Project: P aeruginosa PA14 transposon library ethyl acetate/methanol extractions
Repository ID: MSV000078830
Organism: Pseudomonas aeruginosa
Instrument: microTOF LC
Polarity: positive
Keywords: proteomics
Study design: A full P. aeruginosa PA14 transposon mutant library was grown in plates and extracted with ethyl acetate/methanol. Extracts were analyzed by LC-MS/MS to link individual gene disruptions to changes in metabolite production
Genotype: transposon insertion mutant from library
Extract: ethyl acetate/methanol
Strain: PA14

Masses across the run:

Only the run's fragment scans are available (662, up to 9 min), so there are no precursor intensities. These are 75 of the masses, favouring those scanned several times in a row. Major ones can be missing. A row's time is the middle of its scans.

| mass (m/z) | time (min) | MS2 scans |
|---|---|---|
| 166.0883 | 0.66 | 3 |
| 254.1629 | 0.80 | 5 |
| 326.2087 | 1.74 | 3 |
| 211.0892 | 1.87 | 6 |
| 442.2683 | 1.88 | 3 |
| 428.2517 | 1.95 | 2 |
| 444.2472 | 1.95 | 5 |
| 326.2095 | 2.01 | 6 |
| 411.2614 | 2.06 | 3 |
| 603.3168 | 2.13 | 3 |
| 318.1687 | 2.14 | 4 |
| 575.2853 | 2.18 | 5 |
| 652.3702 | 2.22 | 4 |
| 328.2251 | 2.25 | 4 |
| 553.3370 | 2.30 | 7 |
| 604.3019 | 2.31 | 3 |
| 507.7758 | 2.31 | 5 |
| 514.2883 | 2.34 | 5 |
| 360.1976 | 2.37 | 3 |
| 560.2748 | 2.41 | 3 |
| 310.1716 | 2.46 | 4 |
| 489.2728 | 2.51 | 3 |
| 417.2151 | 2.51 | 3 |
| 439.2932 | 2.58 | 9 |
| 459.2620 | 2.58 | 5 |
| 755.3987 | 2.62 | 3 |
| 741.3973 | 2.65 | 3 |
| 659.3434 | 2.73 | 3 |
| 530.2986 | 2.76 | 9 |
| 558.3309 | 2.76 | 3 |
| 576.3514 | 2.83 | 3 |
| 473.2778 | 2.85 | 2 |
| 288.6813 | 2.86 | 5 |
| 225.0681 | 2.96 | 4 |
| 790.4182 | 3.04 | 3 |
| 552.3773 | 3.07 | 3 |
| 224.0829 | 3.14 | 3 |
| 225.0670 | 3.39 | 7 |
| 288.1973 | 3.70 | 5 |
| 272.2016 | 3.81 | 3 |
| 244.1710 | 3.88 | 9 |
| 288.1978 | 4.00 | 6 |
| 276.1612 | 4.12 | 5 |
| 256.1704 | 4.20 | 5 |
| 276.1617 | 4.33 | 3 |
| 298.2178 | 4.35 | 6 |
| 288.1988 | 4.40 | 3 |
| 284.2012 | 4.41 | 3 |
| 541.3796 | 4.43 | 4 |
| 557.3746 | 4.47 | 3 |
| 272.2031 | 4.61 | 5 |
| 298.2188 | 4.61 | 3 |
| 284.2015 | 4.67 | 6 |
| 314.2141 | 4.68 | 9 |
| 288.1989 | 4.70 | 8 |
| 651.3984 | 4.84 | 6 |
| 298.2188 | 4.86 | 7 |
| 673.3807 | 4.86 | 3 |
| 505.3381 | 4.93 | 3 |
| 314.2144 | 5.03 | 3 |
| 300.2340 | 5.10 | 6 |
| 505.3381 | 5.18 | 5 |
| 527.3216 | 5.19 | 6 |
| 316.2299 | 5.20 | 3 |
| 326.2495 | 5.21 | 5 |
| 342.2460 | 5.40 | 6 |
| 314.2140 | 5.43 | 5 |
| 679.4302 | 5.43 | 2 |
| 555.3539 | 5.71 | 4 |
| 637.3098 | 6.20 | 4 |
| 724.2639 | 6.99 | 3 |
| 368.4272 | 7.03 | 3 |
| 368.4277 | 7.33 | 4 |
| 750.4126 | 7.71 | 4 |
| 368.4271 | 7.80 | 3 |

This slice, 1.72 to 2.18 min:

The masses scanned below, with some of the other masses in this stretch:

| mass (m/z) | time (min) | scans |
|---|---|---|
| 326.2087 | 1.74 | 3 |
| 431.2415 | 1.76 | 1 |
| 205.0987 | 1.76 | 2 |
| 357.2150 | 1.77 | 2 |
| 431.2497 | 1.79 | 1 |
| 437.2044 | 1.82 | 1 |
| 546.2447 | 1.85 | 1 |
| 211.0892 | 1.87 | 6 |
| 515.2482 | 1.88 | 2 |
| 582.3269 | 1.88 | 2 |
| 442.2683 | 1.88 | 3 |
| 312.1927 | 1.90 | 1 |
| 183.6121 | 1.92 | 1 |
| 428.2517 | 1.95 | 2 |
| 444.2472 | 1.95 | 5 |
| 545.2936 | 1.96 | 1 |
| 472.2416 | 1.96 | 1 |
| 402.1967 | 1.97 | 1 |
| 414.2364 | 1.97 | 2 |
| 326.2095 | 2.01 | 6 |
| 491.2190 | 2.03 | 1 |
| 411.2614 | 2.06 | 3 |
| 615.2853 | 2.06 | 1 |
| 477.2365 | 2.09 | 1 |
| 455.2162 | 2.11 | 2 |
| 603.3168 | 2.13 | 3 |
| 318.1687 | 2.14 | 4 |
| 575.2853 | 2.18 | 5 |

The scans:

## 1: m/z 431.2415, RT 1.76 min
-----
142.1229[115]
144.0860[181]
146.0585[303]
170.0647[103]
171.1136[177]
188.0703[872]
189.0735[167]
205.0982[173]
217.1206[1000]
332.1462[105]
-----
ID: Tentative composition C20H35N2O8+. The call may need more than this one scan. Estimated probability 0.58.
Annotated peaks:
- 142.1229 C8H16NO+
- 146.0585 C9H8NO+
- 170.0647 C4H12NO6+
- 171.1136 C8H15N2O2+
- 188.0703 C11H10NO2+
- 205.0982 C11H13N2O2+

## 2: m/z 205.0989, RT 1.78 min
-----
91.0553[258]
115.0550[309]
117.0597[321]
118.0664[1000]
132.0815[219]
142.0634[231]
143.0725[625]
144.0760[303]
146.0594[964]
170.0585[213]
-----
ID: Likely Tryptophan, NC(Cc1c[nH]c2ccccc12)C(=O)O (C11H12N2O2, [M+H]+). Estimated probability 0.71. Class: Indoles and derivatives.
Ranked candidates for C11H12N2O2 [M+H]+:
- Tryptophan, NC(Cc1c[nH]c2ccccc12)C(=O)O 0.71
- something else 0.29
Annotated peaks:
- 91.0553 C7H7+
- 115.0550 C9H7+
- 118.0664 C8H8N+
- 132.0815 C9H10N+
- 142.0634 C10H8N+
- 146.0594 C9H8NO+
- 170.0585 C11H8NO+

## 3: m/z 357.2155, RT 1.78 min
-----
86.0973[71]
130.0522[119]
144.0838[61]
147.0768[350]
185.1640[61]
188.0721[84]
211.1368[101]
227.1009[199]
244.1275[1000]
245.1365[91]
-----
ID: [M+H]+ of C16H28N4O5; a weak lead is Ile-Pro-Gln, CCC(C)C(N)C(=O)N1CCCC1C(=O)NC(CCC(N)=O)C(=O)O or something close to it. Estimated probability 0.52.
Ranked candidates for C16H28N4O5 [M+H]+:
- Ile-Pro-Gln, CCC(C)C(N)C(=O)N1CCCC1C(=O)NC(CCC(N)=O)C(=O)O 0.38
- Leu-Pro-Gln, CC(C)CC(N)C(=O)N1CCCC1C(=O)NC(CCC(N)=O)C(=O)O 0.20
- something else 0.42
Annotated peaks:
- 86.0973 C5H12N+
- 147.0768 C5H11N2O3+
- 185.1640 C10H21N2O+
- 188.0721 C11H10NO2+
- 227.1009 C10H15N2O4+
- 244.1275 C10H18N3O4+
- 245.1365 C12H21O5+

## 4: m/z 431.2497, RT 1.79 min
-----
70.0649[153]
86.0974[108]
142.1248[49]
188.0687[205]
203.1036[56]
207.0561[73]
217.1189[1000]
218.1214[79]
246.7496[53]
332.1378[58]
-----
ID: Likely formula C19H34N4O7 ([M+H]+, ion C19H35N4O7+). Estimated probability 0.87. Class: Polypeptides. A better scan would help confirm this.
Annotated peaks:
- 70.0649 C4H8N+
- 86.0974 C5H12N+
- 203.1036 C8H15N2O4+
- 207.0561 C13H7N2O+
- 217.1189 C9H17N2O4+

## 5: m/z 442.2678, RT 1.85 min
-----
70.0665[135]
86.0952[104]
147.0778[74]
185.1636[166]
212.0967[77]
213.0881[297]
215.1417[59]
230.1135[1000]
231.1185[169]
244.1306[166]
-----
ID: Likely formula C20H35N5O6 ([M+H]+, ion C20H36N5O6+). Estimated probability 0.83.
Ranked candidates for C20H35N5O6 [M+H]+:
- CCC(C)C(N)C(=O)NC(C(=O)N1CCCC1C(=O)NC(CC(N)=O)C(=O)O)C(C)C (in silico) 0.06
- CC(C)CC(N)C(=O)NC(C(=O)N1CCCC1C(=O)NC(CC(N)=O)C(=O)O)C(C)C (in silico) 0.04
- something else 0.90
Annotated peaks:
- 70.0665 C4H8N+
- 86.0952 C5H12N+
- 147.0778 C5H11N2O3+
- 185.1636 C10H21N2O+
- 213.0881 C9H13N2O4+
- 215.1417 C15H19O+
- 230.1135 C9H16N3O4+
- 244.1306 C10H18N3O4+

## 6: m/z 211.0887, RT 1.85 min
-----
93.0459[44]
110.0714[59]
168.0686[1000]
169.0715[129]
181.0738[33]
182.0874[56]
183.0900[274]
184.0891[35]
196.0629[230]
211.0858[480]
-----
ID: Likely Pyocyanin, C[n+]1c2ccccc2nc2c([O-])cccc21 (C13H10N2O, [M+H]+). Estimated probability 0.87. Class: Diazanaphthalenes.
Ranked candidates for C13H10N2O [M+H]+:
- Pyocyanin, C[n+]1c2ccccc2nc2c([O-])cccc21 0.87
- something else 0.13
Annotated peaks:
- 93.0459 C5H5N2+
- 183.0900 C12H11N2+
- 211.0858 C13H11N2O+ (precursor)

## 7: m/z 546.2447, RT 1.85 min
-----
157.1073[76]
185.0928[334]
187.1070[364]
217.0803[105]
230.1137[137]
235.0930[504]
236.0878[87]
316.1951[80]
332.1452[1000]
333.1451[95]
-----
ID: Likely formula C22H35N5O11 ([M+H]+, ion C22H36N5O11+). Estimated probability 0.84. Class: Polypeptides. A better scan would help confirm this.
Ranked candidates for C22H35N5O11 [M+H]+:
- CC(C)C(NC(=O)C(N)CC(=O)O)C(=O)N1CCCC1C(=O)NC(CO)C(=O)NC(CCC(=O)O)C(=O)O (in silico) 0.09
- CC(C)C(N)C(=O)NC(CC(=O)O)C(=O)N1CCCC1C(=O)NC(CO)C(=O)NC(CCC(=O)O)C(=O)O (in silico) 0.03
- something else 0.88
Annotated peaks:
- 157.1073 C6H13N4O+
- 185.0928 C8H13N2O3+
- 187.1070 C8H15N2O3+
- 230.1137 C9H16N3O4+
- 235.0930 C8H15N2O6+
- 236.0878 C7H14N3O6+
- 316.1951 C13H26N5O4+
- 333.1451 C17H21N2O5+

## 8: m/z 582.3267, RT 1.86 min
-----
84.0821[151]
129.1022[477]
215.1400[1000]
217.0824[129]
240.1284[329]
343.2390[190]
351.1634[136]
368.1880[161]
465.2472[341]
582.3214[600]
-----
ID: Likely formula C26H43N7O8 ([M+H]+, ion C26H44N7O8+). Estimated probability 0.91. Class: Polypeptides. A better scan would help confirm this.
Annotated peaks:
- 84.0821 C5H10N+
- 129.1022 C6H13N2O+
- 215.1400 C10H19N2O3+
- 240.1284 C6H18N5O5+
- 343.2390 C21H31N2O2+
- 368.1880 C11H26N7O7+
- 582.3214 C26H44N7O8+ (precursor)

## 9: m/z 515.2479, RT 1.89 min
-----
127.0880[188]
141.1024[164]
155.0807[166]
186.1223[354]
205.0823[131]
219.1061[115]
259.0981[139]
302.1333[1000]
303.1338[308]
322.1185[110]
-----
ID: Likely formula C21H34N6O9 ([M+H]+, ion C21H35N6O9+). Estimated probability 0.93. Class: Carboxylic acids and derivatives. A better scan would help confirm this.
Ranked candidates for C21H34N6O9 [M+H]+:
- CC(C)C(NC(=O)C(N)CC(N)=O)C(=O)N1CCCC1C(=O)NCC(=O)NC(CCC(=O)O)C(=O)O (in silico) 0.19
- something else 0.81
Annotated peaks:
- 127.0880 C6H11N2O+
- 141.1024 C7H13N2O+
- 155.0807 C7H11N2O2+
- 219.1061 C7H15N4O4+
- 322.1185 C18H16N3O3+

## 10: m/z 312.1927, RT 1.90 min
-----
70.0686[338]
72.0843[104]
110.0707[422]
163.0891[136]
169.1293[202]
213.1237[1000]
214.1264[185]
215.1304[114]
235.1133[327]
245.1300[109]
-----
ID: [M+H]+ of C15H25N3O4; a weak lead is Val-pro-pro, CC(C)C(N)C(=O)N1CCCC1C(=O)N1CCCC1C(=O)O or something close to it. Estimated probability 0.57.
Annotated peaks:
- 110.0707 C5H8N3+
- 213.1237 C10H17N2O3+
- 245.1300 C14H17N2O2+

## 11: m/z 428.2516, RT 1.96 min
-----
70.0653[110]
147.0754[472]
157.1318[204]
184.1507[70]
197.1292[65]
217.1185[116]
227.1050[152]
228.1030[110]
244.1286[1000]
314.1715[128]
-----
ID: Likely formula C19H33N5O6 ([M+H]+, ion C19H34N5O6+). Estimated probability 0.90. Class: Polypeptides. A better scan would help confirm this.
Ranked candidates for C19H33N5O6 [M+H]+:
- CCC(C)C(NC(=O)C(C)N)C(=O)N1CCCC1C(=O)NC(CCC(N)=O)C(=O)O (in silico) 0.11
- CC(C)CC(NC(=O)C(C)N)C(=O)N1CCCC1C(=O)NC(CCC(N)=O)C(=O)O (in silico) 0.07
- something else 0.82
Annotated peaks:
- 70.0653 C4H8N+
- 147.0754 C5H11N2O3+
- 197.1292 C10H17N2O2+
- 217.1185 C9H17N2O4+
- 228.1030 C14H14NO2+
- 244.1286 C10H18N3O4+
- 314.1715 C14H24N3O5+

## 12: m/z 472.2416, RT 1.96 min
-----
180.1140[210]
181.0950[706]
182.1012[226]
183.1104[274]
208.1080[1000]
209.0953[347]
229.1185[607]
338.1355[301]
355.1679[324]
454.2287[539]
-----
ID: Tentative composition C20H34N5O8+. Estimated probability 0.72.
Ranked candidates for C20H33N5O8 [M+H]+:
- CC(C)C(NC(=O)C(CCC(=O)O)NC(=O)C1CCCN1C(=O)C(N)CCC(N)=O)C(=O)O (in silico) 0.13
- CC(C)C(NC(=O)C(CCC(=O)O)NC(=O)C(CCC(N)=O)NC(=O)C1CCCN1)C(=O)O (in silico) 0.03
- something else 0.84
Annotated peaks:
- 180.1140 C9H14N3O+
- 183.1104 C4H15N4O4+
- 208.1080 C10H14N3O2+
- 209.0953 C15H13O+
- 229.1185 C10H17N2O4+
- 338.1355 C15H20N3O6+
- 454.2287 C20H32N5O7+

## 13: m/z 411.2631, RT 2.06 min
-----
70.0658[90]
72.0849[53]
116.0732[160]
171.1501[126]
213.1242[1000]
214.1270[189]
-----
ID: [M+H]+ of C20H34N4O5; a weak lead is CC(C)C(N)C(=O)NC(C(=O)N1CCCC1C(=O)N1CCCC1C(=O)O)C(C)C or something close to it. A better scan would help confirm this. Estimated probability 0.64.
Annotated peaks:
- 70.0658 C4H8N+
- 171.1501 C9H19N2O+
- 213.1242 C10H17N2O3+

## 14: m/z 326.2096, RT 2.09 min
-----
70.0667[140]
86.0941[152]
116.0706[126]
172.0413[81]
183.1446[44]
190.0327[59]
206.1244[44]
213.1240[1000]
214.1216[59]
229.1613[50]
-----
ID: [M+H]+ of C16H27N3O4; a weak lead is Ile-Pro-Pro, CCC(C)C(N)C(=O)N1CCCC1C(=O)N1CCCC1C(=O)O or something close to it. Estimated probability 0.51. Class: Polypeptides.
Ranked candidates for C16H27N3O4 [M+H]+:
- Ile-Pro-Pro, CCC(C)C(N)C(=O)N1CCCC1C(=O)N1CCCC1C(=O)O 0.32
- Leu-Pro-Pro, CC(C)CC(N)C(=O)N1CCCC1C(=O)N1CCCC1C(=O)O 0.26
- something else 0.42
Annotated peaks:
- 70.0667 C4H8N+
- 116.0706 C5H10NO2+
- 213.1240 C10H17N2O3+
- 214.1216 C14H16NO+

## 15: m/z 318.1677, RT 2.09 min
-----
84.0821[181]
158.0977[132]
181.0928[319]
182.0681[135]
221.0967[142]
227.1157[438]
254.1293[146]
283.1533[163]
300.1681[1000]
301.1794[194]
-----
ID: Tentative composition C18H24NO4+. A better scan would help confirm this. Much of the strong signal is not assigned to this ion.

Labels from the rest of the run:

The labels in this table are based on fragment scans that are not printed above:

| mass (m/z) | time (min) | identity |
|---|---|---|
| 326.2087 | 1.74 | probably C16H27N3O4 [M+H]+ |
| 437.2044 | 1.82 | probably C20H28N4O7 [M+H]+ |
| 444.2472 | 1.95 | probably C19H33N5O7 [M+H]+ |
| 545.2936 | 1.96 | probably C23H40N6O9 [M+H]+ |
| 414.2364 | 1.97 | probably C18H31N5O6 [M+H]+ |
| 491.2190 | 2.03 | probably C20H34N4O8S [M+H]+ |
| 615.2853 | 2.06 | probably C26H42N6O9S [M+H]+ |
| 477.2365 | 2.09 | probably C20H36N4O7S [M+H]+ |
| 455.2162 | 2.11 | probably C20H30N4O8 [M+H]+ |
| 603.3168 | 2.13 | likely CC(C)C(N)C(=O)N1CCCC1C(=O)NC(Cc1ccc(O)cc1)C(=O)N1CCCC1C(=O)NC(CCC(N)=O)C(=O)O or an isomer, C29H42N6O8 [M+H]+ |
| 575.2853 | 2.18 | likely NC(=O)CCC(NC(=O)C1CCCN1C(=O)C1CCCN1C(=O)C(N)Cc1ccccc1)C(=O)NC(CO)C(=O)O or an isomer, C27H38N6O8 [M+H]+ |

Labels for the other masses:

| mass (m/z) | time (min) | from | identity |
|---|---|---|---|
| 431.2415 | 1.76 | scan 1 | tentatively C20H35N2O8+ |
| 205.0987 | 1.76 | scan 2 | likely Tryptophan, C11H12N2O2 [M+H]+ |
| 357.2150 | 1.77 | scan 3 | tentatively Ile-Pro-Gln or an isomer, C16H28N4O5 [M+H]+ |
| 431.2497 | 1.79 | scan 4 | probably C19H34N4O7 [M+H]+ |
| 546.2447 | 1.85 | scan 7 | probably C22H35N5O11 [M+H]+ |
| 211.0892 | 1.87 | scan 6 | likely Pyocyanin, C13H10N2O [M+H]+ |
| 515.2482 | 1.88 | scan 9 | probably C21H34N6O9 [M+H]+ |
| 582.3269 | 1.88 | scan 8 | probably C26H43N7O8 [M+H]+ |
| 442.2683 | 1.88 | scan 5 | probably C20H35N5O6 [M+H]+ |
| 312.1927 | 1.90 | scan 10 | tentatively Val-pro-pro or an isomer, C15H25N3O4 [M+H]+ |
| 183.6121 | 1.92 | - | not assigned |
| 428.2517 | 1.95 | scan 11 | probably C19H33N5O6 [M+H]+ |
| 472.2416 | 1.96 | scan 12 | tentatively C20H34N5O8+ |
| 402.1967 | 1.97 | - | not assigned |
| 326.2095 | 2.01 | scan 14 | tentatively Ile-Pro-Pro or an isomer, C16H27N3O4 [M+H]+ |
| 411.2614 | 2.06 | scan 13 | tentatively CC(C)C(N)C(=O)NC(C(=O)N1CCCC1C(=O)N1CCCC1C(=O)O)C(C)C or an isomer, C20H34N4O5 [M+H]+ |
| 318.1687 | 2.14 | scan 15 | tentatively C18H24NO4+ (the spectrum may be mixed) |